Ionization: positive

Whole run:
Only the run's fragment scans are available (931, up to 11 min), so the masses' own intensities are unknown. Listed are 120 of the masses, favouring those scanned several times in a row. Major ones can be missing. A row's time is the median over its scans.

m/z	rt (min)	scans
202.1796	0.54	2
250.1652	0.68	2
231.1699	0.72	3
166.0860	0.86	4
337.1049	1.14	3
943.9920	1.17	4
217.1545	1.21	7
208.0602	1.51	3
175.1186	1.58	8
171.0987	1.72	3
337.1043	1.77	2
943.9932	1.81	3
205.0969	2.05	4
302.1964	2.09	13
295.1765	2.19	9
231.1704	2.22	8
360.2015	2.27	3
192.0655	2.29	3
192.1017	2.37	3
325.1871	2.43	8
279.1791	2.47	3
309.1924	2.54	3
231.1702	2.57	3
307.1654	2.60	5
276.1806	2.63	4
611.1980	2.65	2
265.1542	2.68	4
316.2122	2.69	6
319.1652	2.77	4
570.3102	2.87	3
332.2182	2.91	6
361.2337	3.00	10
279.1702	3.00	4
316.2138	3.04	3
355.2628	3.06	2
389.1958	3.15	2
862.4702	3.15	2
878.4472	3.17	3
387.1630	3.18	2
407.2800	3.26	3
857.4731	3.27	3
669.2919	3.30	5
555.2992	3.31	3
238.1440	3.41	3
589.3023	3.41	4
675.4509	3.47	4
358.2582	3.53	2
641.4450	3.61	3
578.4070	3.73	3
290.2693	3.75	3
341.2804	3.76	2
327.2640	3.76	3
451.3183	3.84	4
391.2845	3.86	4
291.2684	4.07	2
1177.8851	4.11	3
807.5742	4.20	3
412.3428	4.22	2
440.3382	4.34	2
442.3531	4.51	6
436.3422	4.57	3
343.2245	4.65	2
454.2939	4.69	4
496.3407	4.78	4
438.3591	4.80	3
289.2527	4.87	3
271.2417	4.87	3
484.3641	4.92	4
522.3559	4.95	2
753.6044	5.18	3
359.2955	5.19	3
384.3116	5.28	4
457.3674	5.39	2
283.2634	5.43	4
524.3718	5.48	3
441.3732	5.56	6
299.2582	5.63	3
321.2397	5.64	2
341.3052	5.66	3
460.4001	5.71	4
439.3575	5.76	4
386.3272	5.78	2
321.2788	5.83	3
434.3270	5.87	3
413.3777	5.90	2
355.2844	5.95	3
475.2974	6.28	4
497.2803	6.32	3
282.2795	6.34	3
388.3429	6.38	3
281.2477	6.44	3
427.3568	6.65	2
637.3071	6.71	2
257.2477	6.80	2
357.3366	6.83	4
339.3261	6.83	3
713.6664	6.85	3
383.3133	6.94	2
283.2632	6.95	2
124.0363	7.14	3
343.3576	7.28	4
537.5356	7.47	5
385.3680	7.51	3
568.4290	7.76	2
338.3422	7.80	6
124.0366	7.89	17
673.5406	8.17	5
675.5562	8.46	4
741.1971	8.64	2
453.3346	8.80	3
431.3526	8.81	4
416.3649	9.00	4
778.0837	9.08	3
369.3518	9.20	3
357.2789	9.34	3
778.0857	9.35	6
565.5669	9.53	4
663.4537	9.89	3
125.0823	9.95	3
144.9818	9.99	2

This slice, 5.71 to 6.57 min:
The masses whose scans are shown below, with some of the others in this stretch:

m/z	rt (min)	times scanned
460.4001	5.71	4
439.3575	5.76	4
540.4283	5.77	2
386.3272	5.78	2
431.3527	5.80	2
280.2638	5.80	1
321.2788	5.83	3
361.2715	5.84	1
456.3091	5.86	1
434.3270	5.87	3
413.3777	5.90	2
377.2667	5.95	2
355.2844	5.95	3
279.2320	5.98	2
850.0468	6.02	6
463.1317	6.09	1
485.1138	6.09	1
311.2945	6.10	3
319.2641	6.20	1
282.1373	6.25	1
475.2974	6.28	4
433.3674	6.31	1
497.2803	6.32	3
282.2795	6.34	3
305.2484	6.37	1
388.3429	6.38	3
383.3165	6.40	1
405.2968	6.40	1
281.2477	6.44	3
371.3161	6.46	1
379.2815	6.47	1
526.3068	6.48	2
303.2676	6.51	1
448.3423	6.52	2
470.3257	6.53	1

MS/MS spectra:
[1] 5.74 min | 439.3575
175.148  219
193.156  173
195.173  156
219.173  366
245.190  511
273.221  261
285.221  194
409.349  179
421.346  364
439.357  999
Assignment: Composition C30H47O2+; not identified further. (p = 1.00).
Fragment ions: 439.357 C30H47O2+ (precursor) | 421.346 C30H45O+ (loss of H2O) | 285.221 C20H29O+ | 273.221 C19H29O+ | 245.190 C17H25O+ | 219.173 C15H23O+ | 175.148 C13H19+

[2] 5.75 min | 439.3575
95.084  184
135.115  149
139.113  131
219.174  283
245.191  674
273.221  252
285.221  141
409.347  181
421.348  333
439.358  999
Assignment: Composition C30H47O2+; not identified further. (p = 1.00).
Fragment ions: 439.358 C30H47O2+ (precursor) | 409.347 C29H45O+ (loss of CH2O) | 285.221 C20H29O+ | 273.221 C19H29O+ | 245.191 C17H25O+ | 219.174 C15H23O+

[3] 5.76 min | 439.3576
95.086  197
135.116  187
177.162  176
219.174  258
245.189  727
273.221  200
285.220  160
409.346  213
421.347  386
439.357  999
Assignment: Composition C30H47O2+; not identified further. (p = 1.00).
Fragment ions: 439.357 C30H47O2+ (precursor) | 421.347 C30H45O+ (loss of H2O) | 409.346 C29H45O+ (loss of CH2O) | 285.220 C20H29O+ | 273.221 C19H29O+ | 245.189 C17H25O+ | 219.174 C15H23O+ | 135.116 C10H15+ | 95.086 C7H11+

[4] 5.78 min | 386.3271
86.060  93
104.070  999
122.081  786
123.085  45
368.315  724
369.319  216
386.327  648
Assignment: Composition C22H44NO4+; not identified further. (p = 1.00). Class: Fatty Acyls.
Fragment ions: 386.327 C22H44NO4+ (precursor) | 368.315 C22H42NO3+ (loss of H2O) | 122.081 C4H12NO3+ | 104.070 C4H10NO2+ | 86.060 C4H8NO+

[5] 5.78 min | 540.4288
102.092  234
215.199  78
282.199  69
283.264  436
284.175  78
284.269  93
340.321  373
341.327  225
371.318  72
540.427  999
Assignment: No confident formula. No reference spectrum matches.

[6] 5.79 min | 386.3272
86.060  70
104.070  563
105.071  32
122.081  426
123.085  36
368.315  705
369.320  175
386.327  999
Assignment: Composition C22H44NO4+; not identified further. (p = 1.00). Class: Fatty Acyls.
Fragment ions: 386.327 C22H44NO4+ (precursor) | 368.315 C22H42NO3+ (loss of H2O) | 122.081 C4H12NO3+ | 104.070 C4H10NO2+ | 86.060 C4H8NO+

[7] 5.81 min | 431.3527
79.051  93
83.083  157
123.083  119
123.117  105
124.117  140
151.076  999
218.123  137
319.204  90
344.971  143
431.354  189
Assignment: Ion formula probably C28H47O3+. (p = 0.52).
Fragment ions: 431.354 C28H47O3+ (precursor) | 151.076 C9H11O2+ | 123.117 C9H15+

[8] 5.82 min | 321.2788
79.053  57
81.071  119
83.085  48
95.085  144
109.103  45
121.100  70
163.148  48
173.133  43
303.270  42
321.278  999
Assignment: Composition C21H37O2+; not identified further.

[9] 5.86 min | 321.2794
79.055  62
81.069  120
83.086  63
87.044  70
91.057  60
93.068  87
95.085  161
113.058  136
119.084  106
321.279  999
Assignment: Composition C21H37O2+; not identified further.

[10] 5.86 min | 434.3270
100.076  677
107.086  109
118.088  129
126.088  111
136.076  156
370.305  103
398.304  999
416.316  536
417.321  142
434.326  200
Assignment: Composition C26H44NO4+; not identified further. (p = 0.98).
Fragment ions: 434.326 C26H44NO4+ (precursor) | 416.316 C26H42NO3+ (loss of H2O) | 398.304 C26H40NO2+ (loss of 2 H2O) | 136.076 C8H10NO+ | 100.076 C5H10NO+

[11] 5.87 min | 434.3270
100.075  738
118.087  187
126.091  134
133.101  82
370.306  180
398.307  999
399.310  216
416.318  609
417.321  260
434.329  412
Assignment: Ion C26H44NO4+, likely [M+H]+ of C26H43NO4; structure open.

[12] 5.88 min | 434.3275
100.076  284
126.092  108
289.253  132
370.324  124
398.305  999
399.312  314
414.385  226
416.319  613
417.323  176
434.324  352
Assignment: Composition C26H44NO4+; not identified further. (p = 0.97).
Fragment ions: 434.324 C26H44NO4+ (precursor) | 399.312 C26H41NO2+• | 398.305 C26H40NO2+ (loss of 2 H2O) | 289.253 C20H33O+ | 100.076 C5H10NO+

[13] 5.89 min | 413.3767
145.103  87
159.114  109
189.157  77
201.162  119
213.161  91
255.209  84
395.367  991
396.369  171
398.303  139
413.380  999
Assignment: Tentative formulas, best first: C29H49O+ 0.88. Assuming C29H49O+: assigned ions: 395.367 C29H47+, 255.209 C19H27+, 201.162 C15H21+. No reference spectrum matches.

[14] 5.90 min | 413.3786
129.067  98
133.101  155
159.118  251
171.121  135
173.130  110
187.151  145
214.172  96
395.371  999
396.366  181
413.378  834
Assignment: Ion formula probably C29H49O+.

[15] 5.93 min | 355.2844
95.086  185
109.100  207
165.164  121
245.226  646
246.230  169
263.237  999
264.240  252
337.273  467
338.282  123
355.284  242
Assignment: C21H38O4, seen as [M+H]+: MG 18:2. Belongs to monoacylglycerol.
Fragment ions: 337.273 C21H37O3+ (loss of H2O) | 263.237 C18H31O+ (loss of C3H8O3) | 245.226 C18H29+ | 165.164 C12H21+ | 109.100 C8H13+ | 95.086 C7H11+

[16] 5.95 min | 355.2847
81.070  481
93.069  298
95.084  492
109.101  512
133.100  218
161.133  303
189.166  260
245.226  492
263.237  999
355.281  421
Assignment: Likely the lipid MG 18:2 (C21H38O4, [M+H]+). (p = 0.76).
Fragment ions: 355.281 C21H39O4+ (precursor) | 263.237 C18H31O+ (loss of C3H8O3) | 245.226 C18H29+ | 161.133 C12H17+ | 133.100 C10H13+ | 109.101 C8H13+ | 93.069 C7H9+ | 81.070 C6H9+

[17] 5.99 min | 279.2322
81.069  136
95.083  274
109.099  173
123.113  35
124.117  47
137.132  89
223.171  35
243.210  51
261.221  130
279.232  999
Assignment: Composition C18H31O2+; not identified further.

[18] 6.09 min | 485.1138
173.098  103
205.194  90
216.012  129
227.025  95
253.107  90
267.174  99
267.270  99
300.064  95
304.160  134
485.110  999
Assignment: Ion formula probably C23H21F3N2NaO3S+. This ion alone may not settle the call.

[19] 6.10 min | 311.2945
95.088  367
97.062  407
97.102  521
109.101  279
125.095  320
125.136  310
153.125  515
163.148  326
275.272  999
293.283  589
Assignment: Composition C20H39O2+; not identified further. Some main peaks are unassigned, so the spectrum may be mixed.

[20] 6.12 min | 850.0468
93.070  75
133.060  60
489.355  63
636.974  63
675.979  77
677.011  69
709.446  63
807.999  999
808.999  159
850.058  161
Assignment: Precursor loses C3H6 to 807.999. Low-mass fragments fit 93.070 C7H9+. No confident formula. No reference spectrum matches.

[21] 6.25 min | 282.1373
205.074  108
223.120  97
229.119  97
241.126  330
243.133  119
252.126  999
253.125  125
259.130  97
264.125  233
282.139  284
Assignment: Precursor loses H2O to 264.125, CH2O to 252.126. No confident formula. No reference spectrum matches.

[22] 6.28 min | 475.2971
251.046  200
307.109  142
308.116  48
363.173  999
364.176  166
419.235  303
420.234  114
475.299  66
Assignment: Composition C28H44O4P+; not identified further. A better scan would help confirm this.

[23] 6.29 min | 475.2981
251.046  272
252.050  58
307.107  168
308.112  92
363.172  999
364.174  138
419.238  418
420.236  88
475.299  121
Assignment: [M+H]+ of C28H43O4P; best candidate, uncertain: bis(2,4-ditert-butylphenyl) hydrogen phosphate, CC(C)(C)c1ccc(OP(=O)(O)Oc2ccc(C(C)(C)C)cc2C(C)(C)C)c(C(C)(C)C)c1. A better scan would help confirm this. (p = 0.53).
Candidates for C28H43O4P [M+H]+, with the chance of each: bis(2,4-ditert-butylphenyl) hydrogen phosphate, CC(C)(C)c1ccc(OP(=O)(O)Oc2ccc(C(C)(C)C)cc2C(C)(C)C)c(C(C)(C)C)c1, p=53% | bis(3,5-ditert-butylphenyl) hydrogen phosphate, CC(C)(C)c1cc(OP(=O)(O)Oc2cc(C(C)(C)C)cc(C(C)(C)C)c2)cc(C(C)(C)C)c1, p=3% | not listed, p=44%
Fragment ions: 475.299 C28H44O4P+ (precursor) | 363.172 C20H28O4P+ | 251.046 C12H12O4P+

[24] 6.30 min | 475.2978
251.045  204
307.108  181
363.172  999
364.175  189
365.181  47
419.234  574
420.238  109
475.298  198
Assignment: Ion C28H44O4P+, likely [M+H]+ of C28H43O4P; structure open. (p = 0.87). Class: Organic phosphoric acids and derivatives.
Fragment ions: 475.298 C28H44O4P+ (precursor) | 419.234 C24H36O4P+ (loss of C4H8) | 363.172 C20H28O4P+ | 307.108 C16H20O4P+

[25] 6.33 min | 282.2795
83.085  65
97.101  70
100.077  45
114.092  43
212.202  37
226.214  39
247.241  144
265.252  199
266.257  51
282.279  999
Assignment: A weak lead: FA 18:1 amide, C18H35NO, [M+H]+. (p = 0.60).
Fragment ions: 282.279 C18H36NO+ (precursor) | 265.252 C18H33O+ (loss of NH3) | 247.241 C18H31+ (loss of H2O + NH3) | 114.092 C6H12NO+ | 97.101 C7H13+ | 83.085 C6H11+

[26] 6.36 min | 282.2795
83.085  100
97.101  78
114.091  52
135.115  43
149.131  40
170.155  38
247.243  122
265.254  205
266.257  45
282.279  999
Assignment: Composition C18H36NO+; not identified further.

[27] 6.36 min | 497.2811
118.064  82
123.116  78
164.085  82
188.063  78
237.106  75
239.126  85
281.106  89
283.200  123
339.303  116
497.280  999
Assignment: Comes out with scan 23, and the two masses fit one molecule, C28H43O4P, as [M+H]+ there and [M+Na]+ here. That would make the ion C28H43NaO4P+.

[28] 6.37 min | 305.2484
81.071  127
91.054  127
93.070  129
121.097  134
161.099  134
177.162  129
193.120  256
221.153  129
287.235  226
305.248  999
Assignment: Ion formula probably C20H33O2+.

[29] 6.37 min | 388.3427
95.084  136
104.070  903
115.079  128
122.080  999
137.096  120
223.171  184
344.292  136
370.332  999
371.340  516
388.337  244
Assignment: Ion C22H46NO4+, likely [M+H]+ of C22H45NO4; structure open. (p = 0.94).
Fragment ions: 388.337 C22H46NO4+ (precursor) | 370.332 C22H44NO3+ (loss of H2O) | 137.096 C9H13O+ | 122.080 C4H12NO3+ | 104.070 C4H10NO2+

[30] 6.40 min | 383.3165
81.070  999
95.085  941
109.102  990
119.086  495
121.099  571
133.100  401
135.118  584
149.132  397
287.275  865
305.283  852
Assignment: Composition C23H43O4+; not identified further.

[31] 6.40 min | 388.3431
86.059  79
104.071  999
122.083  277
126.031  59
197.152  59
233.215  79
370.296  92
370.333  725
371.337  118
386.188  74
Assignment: Ion formula probably C22H46NO4+. A better scan would help confirm this.

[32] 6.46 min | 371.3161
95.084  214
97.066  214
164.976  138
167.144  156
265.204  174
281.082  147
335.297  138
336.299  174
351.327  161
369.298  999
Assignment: Ion formula probably C22H43O4+.

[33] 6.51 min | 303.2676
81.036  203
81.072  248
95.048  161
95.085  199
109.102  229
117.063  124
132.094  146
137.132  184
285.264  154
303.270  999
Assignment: Low-mass fragments fit 137.132 C10H17+, 95.085 C7H11+. No confident formula. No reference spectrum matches.

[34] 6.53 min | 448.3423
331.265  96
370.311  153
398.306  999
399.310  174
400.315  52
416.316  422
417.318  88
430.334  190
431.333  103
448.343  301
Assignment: Composition C27H46NO4+; not identified further. (p = 0.91).
Fragment ions: 448.343 C27H46NO4+ (precursor) | 416.316 C26H42NO3+ (loss of CH4O) | 398.306 C26H40NO2+ | 370.311 C25H40NO+ (loss of C2H6O3)

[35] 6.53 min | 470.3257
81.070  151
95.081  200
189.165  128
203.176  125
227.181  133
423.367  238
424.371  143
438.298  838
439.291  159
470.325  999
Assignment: Ion formula probably C27H45NNaO4+. This ion alone may not settle the call.

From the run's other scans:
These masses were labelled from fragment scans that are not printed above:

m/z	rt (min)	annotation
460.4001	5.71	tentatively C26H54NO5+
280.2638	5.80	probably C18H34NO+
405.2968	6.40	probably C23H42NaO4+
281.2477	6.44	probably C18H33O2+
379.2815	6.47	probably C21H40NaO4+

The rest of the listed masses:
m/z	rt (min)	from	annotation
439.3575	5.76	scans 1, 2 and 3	C30H47O2+
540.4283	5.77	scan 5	unknown
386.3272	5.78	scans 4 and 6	C22H44NO4+
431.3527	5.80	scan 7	tentatively C28H47O3+
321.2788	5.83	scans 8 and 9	probably C21H37O2+
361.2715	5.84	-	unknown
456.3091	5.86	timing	probably [M+Na]+ of the molecule that gives 434.3270 (C26H43NO4)
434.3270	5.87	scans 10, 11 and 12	probably C26H43NO4 [M+H]+
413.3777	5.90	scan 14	tentatively C29H49O+
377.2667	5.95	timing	probably [M+Na]+ of the molecule that gives 355.2844 (putatively MG 18:2)
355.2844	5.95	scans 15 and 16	putatively MG 18:2, C21H38O4 [M+H]+
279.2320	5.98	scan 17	probably C18H31O2+
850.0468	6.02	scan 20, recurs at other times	unknown (perhaps background, or a peak's tail)
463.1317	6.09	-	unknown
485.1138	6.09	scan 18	tentatively C23H21F3N2NaO3S+
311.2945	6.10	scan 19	probably C20H39O2+ (the spectrum may be mixed)
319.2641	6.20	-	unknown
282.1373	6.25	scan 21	unknown
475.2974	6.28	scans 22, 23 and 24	tentatively bis(2,4-ditert-butylphenyl) hydrogen phosphate, C28H43O4P [M+H]+, usually a lab contaminant
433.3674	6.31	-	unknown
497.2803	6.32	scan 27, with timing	probably [M+Na]+ of the molecule that gives 475.2974 (C28H43O4P), usually a lab contaminant
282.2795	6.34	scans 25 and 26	tentatively FA 18:1 amide, C18H35NO [M+H]+, usually a lab contaminant
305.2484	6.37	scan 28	tentatively C20H33O2+
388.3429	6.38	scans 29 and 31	probably C22H45NO4 [M+H]+
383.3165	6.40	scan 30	probably C23H43O4+
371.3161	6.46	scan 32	tentatively C22H43O4+
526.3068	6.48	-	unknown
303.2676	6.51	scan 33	unknown
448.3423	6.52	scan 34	C27H46NO4+
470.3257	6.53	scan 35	tentatively C27H45NNaO4+

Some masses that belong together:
- At 5.87 min, 2 masses probably come from one molecule, C26H43NO4: 434.3270 [M+H]+ and 456.3091 [M+Na]+.
- At 5.95 min, 2 masses probably come from one molecule, putatively MG 18:2 (C21H38O4): 355.2844 [M+H]+ and 377.2667 [M+Na]+.
- At 6.28 min, 2 masses probably come from one molecule, tentatively bis(2,4-ditert-butylphenyl) hydrogen phosphate (C28H43O4P), usually a lab contaminant: 475.2974 [M+H]+ and 497.2803 [M+Na]+.